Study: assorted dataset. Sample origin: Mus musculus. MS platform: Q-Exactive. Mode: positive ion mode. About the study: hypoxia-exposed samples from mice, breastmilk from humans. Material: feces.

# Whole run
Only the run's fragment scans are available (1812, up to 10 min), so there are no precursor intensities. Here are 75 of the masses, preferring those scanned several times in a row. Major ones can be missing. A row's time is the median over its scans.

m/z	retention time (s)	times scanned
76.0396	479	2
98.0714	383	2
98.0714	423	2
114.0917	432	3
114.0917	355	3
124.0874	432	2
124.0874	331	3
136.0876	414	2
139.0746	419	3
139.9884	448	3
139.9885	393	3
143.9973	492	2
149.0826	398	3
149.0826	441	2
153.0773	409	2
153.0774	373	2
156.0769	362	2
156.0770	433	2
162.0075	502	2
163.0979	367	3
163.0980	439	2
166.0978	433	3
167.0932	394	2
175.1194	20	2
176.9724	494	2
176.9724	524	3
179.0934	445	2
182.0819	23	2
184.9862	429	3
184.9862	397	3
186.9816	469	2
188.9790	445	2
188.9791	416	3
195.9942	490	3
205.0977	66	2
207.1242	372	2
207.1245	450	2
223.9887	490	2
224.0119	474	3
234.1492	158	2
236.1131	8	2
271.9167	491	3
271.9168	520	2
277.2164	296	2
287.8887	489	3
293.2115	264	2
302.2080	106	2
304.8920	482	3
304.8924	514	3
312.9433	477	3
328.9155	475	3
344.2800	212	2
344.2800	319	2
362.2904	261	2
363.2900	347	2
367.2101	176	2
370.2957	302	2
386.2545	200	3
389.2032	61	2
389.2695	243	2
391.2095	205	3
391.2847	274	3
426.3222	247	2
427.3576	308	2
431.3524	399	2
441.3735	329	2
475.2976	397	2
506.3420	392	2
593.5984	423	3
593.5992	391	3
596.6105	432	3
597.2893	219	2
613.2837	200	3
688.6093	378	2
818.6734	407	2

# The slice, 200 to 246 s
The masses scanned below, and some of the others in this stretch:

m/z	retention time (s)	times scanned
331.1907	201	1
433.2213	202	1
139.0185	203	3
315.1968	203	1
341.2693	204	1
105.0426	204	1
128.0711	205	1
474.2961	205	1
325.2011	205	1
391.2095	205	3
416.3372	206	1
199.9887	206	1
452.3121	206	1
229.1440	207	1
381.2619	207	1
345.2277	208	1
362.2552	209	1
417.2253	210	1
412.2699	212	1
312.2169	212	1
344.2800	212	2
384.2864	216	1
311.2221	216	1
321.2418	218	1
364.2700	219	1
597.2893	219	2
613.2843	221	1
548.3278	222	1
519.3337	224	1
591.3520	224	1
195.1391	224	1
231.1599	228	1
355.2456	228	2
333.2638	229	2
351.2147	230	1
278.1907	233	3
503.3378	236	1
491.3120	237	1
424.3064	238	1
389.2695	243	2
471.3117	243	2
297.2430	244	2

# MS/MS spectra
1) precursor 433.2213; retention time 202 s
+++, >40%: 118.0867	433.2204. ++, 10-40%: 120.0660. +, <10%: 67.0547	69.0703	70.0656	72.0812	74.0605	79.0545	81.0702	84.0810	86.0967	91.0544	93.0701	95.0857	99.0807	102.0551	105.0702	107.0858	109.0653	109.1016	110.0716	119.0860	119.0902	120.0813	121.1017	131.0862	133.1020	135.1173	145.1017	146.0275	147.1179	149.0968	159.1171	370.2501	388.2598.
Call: Best ion formula, uncertain: C22H34NaO7+. Another ion of the same compound would help confirm this. Much of the strong signal is not assigned to this ion.

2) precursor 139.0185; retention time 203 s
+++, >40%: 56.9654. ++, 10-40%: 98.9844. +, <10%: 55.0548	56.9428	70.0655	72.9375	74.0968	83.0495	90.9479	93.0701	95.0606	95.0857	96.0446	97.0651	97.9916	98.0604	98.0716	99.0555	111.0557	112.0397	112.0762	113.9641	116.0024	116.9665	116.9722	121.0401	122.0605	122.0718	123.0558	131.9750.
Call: Likely inorganic or metal-containing ion. A better scan would help confirm this. (p = 0.73)

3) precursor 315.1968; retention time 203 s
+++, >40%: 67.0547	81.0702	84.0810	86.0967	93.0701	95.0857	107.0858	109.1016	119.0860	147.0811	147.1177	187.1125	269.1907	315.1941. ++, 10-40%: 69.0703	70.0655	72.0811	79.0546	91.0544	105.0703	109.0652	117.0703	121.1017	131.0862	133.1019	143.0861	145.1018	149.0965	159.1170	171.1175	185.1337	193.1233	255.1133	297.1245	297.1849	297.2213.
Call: Neutral losses: CH2O2 to 269.1907. Low-mass fragments fit 171.1175 C13H15+, 159.1170 C12H15+, 149.0965 C10H13O+, 147.1177 C11H15+, 145.1018 C11H13+, 143.0861 C11H11+, 133.1019 C10H13+, 131.0862 C10H11+, 119.0860 C9H11+, 117.0703 C9H9+, 109.1016 C8H13+, 109.0652 C7H9O+, 107.0858 C8H11+, 105.0703 C8H9+, 95.0857 C7H11+, 93.0701 C7H9+, 91.0544 C7H7+, 86.0967 C5H12N+, 84.0810 C5H10N+, 81.0702 C6H9+, 79.0546 C6H7+, 72.0811 C4H10N+, 70.0655 C4H8N+, 69.0703 C5H9+, 67.0547 C5H7+. Commonly read as 91.0544 (benzyl or tropylium), 86.0967 (leucine or isoleucine immonium), 84.0810 (lysine or pipecolate immonium), though other structures fit. No formula scored well. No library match.

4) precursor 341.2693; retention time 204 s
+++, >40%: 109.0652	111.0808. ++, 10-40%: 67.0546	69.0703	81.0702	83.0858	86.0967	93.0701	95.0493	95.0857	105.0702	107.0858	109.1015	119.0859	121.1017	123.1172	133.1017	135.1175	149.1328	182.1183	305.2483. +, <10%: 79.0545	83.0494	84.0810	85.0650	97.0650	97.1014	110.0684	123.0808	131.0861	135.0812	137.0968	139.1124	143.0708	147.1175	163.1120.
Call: Neutral losses: 2 H2O to 305.2483. Low-mass fragments fit 149.1328 C11H17+, 143.0708 C7H11O3+, 139.1124 C9H15O+, 137.0968 C9H13O+, 135.1175 C10H15+, 135.0812 C9H11O+, 133.1017 C10H13+, 131.0861 C10H11+, 123.1172 C9H15+, 123.0808 C8H11O+, 119.0859 C9H11+, 111.0808 C7H11O+, 109.1015 C8H13+, 109.0652 C7H9O+, 107.0858 C8H11+, 105.0702 C8H9+, 97.1014 C7H13+, 97.0650 C6H9O+, 95.0857 C7H11+, 95.0493 C6H7O+, 93.0701 C7H9+, 86.0967 C5H12N+, 85.0650 C5H9O+, 84.0810 C5H10N+, 83.0858 C6H11+, 83.0494 C5H7O+, 81.0702 C6H9+, 79.0545 C6H7+, 69.0703 C5H9+, 67.0546 C5H7+. Commonly read as 86.0967 (leucine or isoleucine immonium), though other structures fit. No formula scored well. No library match.

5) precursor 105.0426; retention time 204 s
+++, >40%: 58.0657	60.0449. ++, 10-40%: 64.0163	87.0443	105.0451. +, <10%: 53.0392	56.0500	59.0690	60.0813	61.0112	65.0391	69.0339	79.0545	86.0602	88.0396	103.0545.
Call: Composition C4H6N2Na+; not identified further. Another ion of the same compound would help confirm this. Much of the strong signal is not assigned to this ion.

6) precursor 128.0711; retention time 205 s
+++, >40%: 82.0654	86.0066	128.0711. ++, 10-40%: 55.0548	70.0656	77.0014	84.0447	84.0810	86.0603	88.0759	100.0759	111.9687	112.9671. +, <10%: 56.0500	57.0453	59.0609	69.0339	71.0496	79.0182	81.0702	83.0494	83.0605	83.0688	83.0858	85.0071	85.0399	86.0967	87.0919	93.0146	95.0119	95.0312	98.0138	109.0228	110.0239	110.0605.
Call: Best ion formula, uncertain: C6H10NO2+. (p = 0.90).
Peak assignments: 55.0548 = C4H7+ (C2H3NO2 lost); 70.0656 = C4H8N+ (C2H2O2 lost); 82.0654 = C5H8N+ (CH2O2 lost); 84.0447 = C4H6NO+ (C2H4O lost); 84.0810 = C5H10N+ (CO2 lost); 86.0603 = C4H8NO+ (C2H2O lost); 100.0759 = C5H10NO+ (CO lost); 128.0711 = C6H10NO2+ precursor

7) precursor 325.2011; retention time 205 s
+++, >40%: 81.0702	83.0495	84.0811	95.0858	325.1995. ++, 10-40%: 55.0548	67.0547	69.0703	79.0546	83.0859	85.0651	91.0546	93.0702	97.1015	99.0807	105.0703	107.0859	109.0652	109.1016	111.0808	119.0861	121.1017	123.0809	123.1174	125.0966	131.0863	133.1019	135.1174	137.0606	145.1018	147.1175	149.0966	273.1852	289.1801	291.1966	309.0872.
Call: Neutral losses: 2 H2O to 289.1801. Low-mass fragments fit 149.0966 C10H13O+, 147.1175 C11H15+, 145.1018 C11H13+, 137.0606 C8H9O2+, 135.1174 C10H15+, 133.1019 C10H13+, 131.0863 C10H11+, 125.0966 C8H13O+, 123.1174 C9H15+, 123.0809 C8H11O+, 119.0861 C9H11+, 111.0808 C7H11O+, 109.1016 C8H13+, 109.0652 C7H9O+, 107.0859 C8H11+, 105.0703 C8H9+, 99.0807 C6H11O+, 97.1015 C7H13+, 95.0858 C7H11+, 93.0702 C7H9+, 91.0546 C7H7+, 85.0651 C5H9O+, 84.0811 C5H10N+, 83.0859 C6H11+, 83.0495 C5H7O+, 81.0702 C6H9+, 79.0546 C6H7+, 69.0703 C5H9+, 67.0547 C5H7+, 55.0548 C4H7+. Commonly read as 91.0546 (benzyl or tropylium), 84.0811 (lysine or pipecolate immonium), though other structures fit. No formula scored well. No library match.

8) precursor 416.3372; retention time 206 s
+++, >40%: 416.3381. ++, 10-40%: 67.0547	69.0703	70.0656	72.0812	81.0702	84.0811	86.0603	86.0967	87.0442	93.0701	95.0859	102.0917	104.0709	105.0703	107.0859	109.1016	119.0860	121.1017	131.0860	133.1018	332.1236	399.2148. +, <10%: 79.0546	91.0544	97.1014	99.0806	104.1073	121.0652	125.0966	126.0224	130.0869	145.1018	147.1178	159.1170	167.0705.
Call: Best ion formula, uncertain: C23H46NO5+. The call may need more than this one scan. (p = 0.60).
Peak assignments: 67.0547 = C5H7+; 69.0703 = C5H9+; 79.0546 = C6H7+; 81.0702 = C6H9+; 87.0442 = C4H7O2+; 91.0544 = C7H7+; 93.0701 = C7H9+; 95.0859 = C7H11+; 97.1014 = C7H13+; 99.0806 = C6H11O+; 105.0703 = C8H9+; 107.0859 = C8H11+; 109.1016 = C8H13+; 119.0860 = C9H11+; 121.0652 = C8H9O+; 125.0966 = C8H13O+; 131.0860 = C10H11+; 133.1018 = C10H13+; 145.1018 = C11H13+; 147.1178 = C11H15+; 159.1170 = C12H15+; 167.0705 = C9H11O3+; 416.3381 = C23H46NO5+ precursor

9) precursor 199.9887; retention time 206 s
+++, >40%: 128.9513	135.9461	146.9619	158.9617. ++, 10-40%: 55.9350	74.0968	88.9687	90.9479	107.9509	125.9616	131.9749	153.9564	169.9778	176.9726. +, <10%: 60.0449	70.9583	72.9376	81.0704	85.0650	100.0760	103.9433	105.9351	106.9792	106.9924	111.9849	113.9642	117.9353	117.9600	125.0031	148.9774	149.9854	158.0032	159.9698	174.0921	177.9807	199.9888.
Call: Likely inorganic or metal-containing ion. (p = 0.80)

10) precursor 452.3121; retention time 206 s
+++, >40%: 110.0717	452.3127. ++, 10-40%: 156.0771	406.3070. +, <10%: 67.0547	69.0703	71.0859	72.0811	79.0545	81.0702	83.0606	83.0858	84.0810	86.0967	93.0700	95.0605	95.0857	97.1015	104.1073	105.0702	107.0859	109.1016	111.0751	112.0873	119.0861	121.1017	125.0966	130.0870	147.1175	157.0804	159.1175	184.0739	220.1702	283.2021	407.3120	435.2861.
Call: Likely formula C24H41N3O5 ([M+H]+, ion C24H42N3O5+). (p = 0.88). Class: Carboxylic acids and derivatives. A better scan would help confirm this.
Peak assignments: 67.0547 = C5H7+; 69.0703 = C5H9+; 81.0702 = C6H9+; 83.0606 = C4H7N2+; 84.0810 = C5H10N+; 86.0967 = C5H12N+; 93.0700 = C7H9+; 95.0605 = C5H7N2+; 95.0857 = C7H11+; 97.1015 = C7H13+; 104.1073 = C5H14NO+; 105.0702 = C8H9+; 107.0859 = C8H11+; 109.1016 = C8H13+; 110.0717 = C5H8N3+; 112.0873 = C5H10N3+; 125.0966 = C8H13O+; 130.0870 = C6H12NO2+; 156.0771 = C6H10N3O2+; 220.1702 = C14H22NO+; 283.2021 = C15H27N2O3+; 406.3070 = C23H40N3O3+ (CH2O2 lost); 452.3127 = C24H42N3O5+ precursor
Candidates for C24H41N3O5 [M+H]+, with the chance of each: O=C(O)CCCCCCCCCCCCCCCCC(=O)NC(Cc1cnc[nH]1)C(=O)O (in silico), p=0.11; O=C(CCCCCCCC1OC1CCCCCCCCO)NC(Cc1cnc[nH]1)C(=O)O (in silico), p=0.04; other, p=0.85

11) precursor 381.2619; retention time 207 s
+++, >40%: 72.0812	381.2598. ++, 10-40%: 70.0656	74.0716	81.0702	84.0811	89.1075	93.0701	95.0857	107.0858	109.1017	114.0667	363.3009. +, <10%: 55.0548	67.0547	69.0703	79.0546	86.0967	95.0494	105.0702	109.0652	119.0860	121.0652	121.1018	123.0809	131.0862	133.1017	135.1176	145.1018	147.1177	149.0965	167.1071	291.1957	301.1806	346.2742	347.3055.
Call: Low-mass fragments fit 149.0965 C10H13O+, 147.1177 C11H15+, 145.1018 C11H13+, 135.1176 C10H15+, 133.1017 C10H13+, 131.0862 C10H11+, 123.0809 C8H11O+, 121.0652 C8H9O+, 119.0860 C9H11+, 114.0667 C4H8N3O+, 109.1017 C8H13+, 109.0652 C7H9O+, 107.0858 C8H11+, 105.0702 C8H9+, 95.0857 C7H11+, 95.0494 C6H7O+, 93.0701 C7H9+, 89.1075 C4H13N2+, 86.0967 C5H12N+, 84.0811 C5H10N+, 81.0702 C6H9+, 79.0546 C6H7+, 74.0716 C2H8N3+, 72.0812 C4H10N+, 70.0656 C4H8N+, 69.0703 C5H9+, 67.0547 C5H7+, 55.0548 C4H7+. Commonly read as 86.0967 (leucine or isoleucine immonium), 84.0811 (lysine or pipecolate immonium), 70.0656 (proline immonium), though other structures fit. No formula scored well. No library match.

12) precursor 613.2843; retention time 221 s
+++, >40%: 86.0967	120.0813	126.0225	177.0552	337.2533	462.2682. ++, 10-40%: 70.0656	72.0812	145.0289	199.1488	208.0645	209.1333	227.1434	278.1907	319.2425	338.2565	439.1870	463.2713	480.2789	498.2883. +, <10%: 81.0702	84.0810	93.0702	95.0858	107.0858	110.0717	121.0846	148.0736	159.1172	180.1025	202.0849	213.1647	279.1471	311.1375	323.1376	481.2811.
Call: Likely formula C26H45NO10S2 ([M+NH4]+, ion C26H49N2O10S2+). (p = 0.92).
Peak assignments: 70.0656 = C4H8N+; 72.0812 = C4H10N+; 81.0702 = C6H9+; 84.0810 = C5H10N+; 86.0967 = C5H12N+; 93.0702 = C7H9+; 95.0858 = C7H11+; 107.0858 = C8H11+; 120.0813 = C8H10N+; 126.0225 = C2H8NO3S+; 145.0289 = C9H5O2+; 159.1172 = C12H15+; 177.0552 = C10H9O3+; 180.1025 = C10H14NO2+; 199.1488 = C15H19+; 208.0645 = C7H14NO4S+; 213.1647 = C16H21+; 227.1434 = C16H19O+; 278.1907 = C20H24N+

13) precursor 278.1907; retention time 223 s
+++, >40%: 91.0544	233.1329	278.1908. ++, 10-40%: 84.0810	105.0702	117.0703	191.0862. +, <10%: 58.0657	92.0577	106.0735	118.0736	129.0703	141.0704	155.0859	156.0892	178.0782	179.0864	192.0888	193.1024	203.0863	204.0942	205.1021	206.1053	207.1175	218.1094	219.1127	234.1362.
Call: Putatively Amitriptyline (C20H23N, [M+H]+): CN(C)CCC=C1c2ccccc2CCc2ccccc21 No standard was run, so an isomer is possible.
Peak assignments: 58.0657 = C3H8N+ dimethyliminium; 84.0810 = C5H10N+; 91.0544 = C7H7+ benzyl/tropylium; 105.0702 = C8H9+; 117.0703 = C9H9+; 129.0703 = C10H9+; 141.0704 = C11H9+; 155.0859 = C12H11+; 179.0864 = C14H11+ (C6H13N lost); 191.0862 = C15H11+ (C5H13N lost); 193.1024 = C15H13+ (C5H11N lost); 205.1021 = C16H13+ (C4H11N lost); 207.1175 = C16H15+ (C4H9N lost); 218.1094 = C17H14+•; 233.1329 = C18H17+ (C2H7N lost); 278.1908 = C20H24N+ precursor

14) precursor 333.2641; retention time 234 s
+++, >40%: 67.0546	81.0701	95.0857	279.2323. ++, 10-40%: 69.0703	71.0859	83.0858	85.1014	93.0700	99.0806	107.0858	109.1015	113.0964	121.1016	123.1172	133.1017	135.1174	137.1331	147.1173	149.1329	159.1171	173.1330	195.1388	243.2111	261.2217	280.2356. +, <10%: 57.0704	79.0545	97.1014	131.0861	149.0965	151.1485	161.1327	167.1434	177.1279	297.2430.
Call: Likely formula C18H36O5 ([M+H]+, ion C18H37O5+). (p = 0.99). Class: Fatty Acyls.
Peak assignments: 57.0704 = C4H9+; 67.0546 = C5H7+; 69.0703 = C5H9+; 71.0859 = C5H11+; 79.0545 = C6H7+; 81.0701 = C6H9+; 83.0858 = C6H11+; 85.1014 = C6H13+; 93.0700 = C7H9+; 95.0857 = C7H11+; 97.1014 = C7H13+; 99.0806 = C6H11O+; 107.0858 = C8H11+; 109.1015 = C8H13+; 113.0964 = C7H13O+; 123.1172 = C9H15+; 131.0861 = C10H11+; 133.1017 = C10H13+; 135.1174 = C10H15+; 137.1331 = C10H17+; 147.1173 = C11H15+; 149.0965 = C10H13O+; 149.1329 = C11H17+; 151.1485 = C11H19+; 159.1171 = C12H15+; 161.1327 = C12H17+; 167.1434 = C11H19O+; 173.1330 = C13H17+; 177.1279 = C12H17O+; 243.2111 = C18H27+; 261.2217 = C18H29O+; 279.2323 = C18H31O2+ (3 H2O lost); 297.2430 = C18H33O3+ (2 H2O lost)
Candidates for C18H36O5 [M+H]+, with the chance of each: CCCCCC(O)C(O)CC(O)CCCCCCCCC(=O)O (in silico), p=0.05; 9,10,13-trihydroxystearic acid, CCCCCC(O)CCC(O)C(O)CCCCCCCC(=O)O, p=0.04; 9,12,13-trihydroxyoctadecanoic acid, CCCCCC(O)C(O)CCC(O)CCCCCCCC(=O)O (in silico), p=0.03; other, p=0.88

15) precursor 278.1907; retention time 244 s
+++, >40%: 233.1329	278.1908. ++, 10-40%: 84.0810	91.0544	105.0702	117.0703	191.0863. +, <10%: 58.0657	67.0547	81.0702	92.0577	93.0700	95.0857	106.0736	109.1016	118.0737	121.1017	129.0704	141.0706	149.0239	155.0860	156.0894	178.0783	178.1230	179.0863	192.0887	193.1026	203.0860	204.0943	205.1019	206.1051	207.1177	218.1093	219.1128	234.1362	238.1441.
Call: C20H23N, seen as [M+H]+. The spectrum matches Amitriptyline, CN(C)CCC=C1c2ccccc2CCc2ccccc21 (MSI level 2).
Peak assignments: 58.0657 = C3H8N+ dimethyliminium; 84.0810 = C5H10N+; 91.0544 = C7H7+ benzyl/tropylium; 105.0702 = C8H9+; 117.0703 = C9H9+; 129.0704 = C10H9+; 141.0706 = C11H9+; 155.0860 = C12H11+; 179.0863 = C14H11+ (C6H13N lost); 191.0863 = C15H11+ (C5H13N lost); 193.1026 = C15H13+ (C5H11N lost); 205.1019 = C16H13+ (C4H11N lost); 207.1177 = C16H15+ (C4H9N lost); 218.1093 = C17H14+•; 233.1329 = C18H17+ (C2H7N lost); 278.1908 = C20H24N+ precursor

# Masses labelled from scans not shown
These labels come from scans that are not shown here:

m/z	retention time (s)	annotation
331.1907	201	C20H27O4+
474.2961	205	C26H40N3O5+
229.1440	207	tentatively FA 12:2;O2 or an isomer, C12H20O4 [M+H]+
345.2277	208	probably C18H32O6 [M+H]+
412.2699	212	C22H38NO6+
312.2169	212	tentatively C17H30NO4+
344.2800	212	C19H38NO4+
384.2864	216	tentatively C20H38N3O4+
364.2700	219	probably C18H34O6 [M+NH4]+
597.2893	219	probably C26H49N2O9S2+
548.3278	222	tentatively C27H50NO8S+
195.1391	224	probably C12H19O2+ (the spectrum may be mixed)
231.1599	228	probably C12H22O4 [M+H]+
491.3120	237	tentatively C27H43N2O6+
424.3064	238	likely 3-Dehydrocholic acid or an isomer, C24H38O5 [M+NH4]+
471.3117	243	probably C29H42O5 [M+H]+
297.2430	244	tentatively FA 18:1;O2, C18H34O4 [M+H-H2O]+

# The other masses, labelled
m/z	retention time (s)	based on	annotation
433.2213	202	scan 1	tentatively C22H34NaO7+ (the spectrum may be mixed)
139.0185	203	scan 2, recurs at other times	probably an inorganic or metal-containing ion (perhaps background, or a peak's tail)
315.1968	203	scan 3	not assigned
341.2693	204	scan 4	not assigned
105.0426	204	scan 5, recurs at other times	probably C4H6N2Na+ (the spectrum may be mixed) (perhaps background, or a peak's tail)
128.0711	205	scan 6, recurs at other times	tentatively C6H10NO2+ (perhaps background, or a peak's tail)
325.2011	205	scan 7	not assigned
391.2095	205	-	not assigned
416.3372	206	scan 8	tentatively C23H46NO5+
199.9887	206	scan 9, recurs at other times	probably an inorganic or metal-containing ion (perhaps background, or a peak's tail)
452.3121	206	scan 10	probably C24H41N3O5 [M+H]+
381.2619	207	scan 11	not assigned
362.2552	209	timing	probably [M+NH4]+ of the molecule that gives 345.2277 (C18H32O6)
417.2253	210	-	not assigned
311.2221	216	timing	probably [M+H-2H2O]+ of the molecule that gives 364.2700 (C18H34O6)
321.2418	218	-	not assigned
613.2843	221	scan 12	probably C26H45NO10S2 [M+NH4]+
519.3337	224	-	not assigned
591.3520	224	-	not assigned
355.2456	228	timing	probably [M+Na]+ of the molecule that gives 333.2638 (C18H36O5)
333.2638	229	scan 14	probably C18H36O5 [M+H]+
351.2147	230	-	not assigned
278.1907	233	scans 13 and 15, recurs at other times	putatively Amitriptyline, C20H23N [M+H]+ (perhaps background, or a peak's tail)
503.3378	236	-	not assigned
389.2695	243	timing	probably [M+H-H2O]+ of the molecule that gives 424.3064 (likely 3-Dehydrocholic acid or an isomer)

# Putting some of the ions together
- At 208 s, 2 masses probably come from one molecule, C18H32O6: 345.2277 [M+H]+ and 362.2552 [M+NH4]+.
- At 219 s, 2 masses probably come from one molecule, C18H34O6: 364.2700 [M+NH4]+ and 311.2221 [M+H-2H2O]+.
- At 229 s, 2 masses probably come from one molecule, C18H36O5: 333.2638 [M+H]+ and 355.2456 [M+Na]+.
- At 238 s, 2 masses probably come from one molecule, likely 3-Dehydrocholic acid or an isomer (C24H38O5): 424.3064 [M+NH4]+ and 389.2695 [M+H-H2O]+.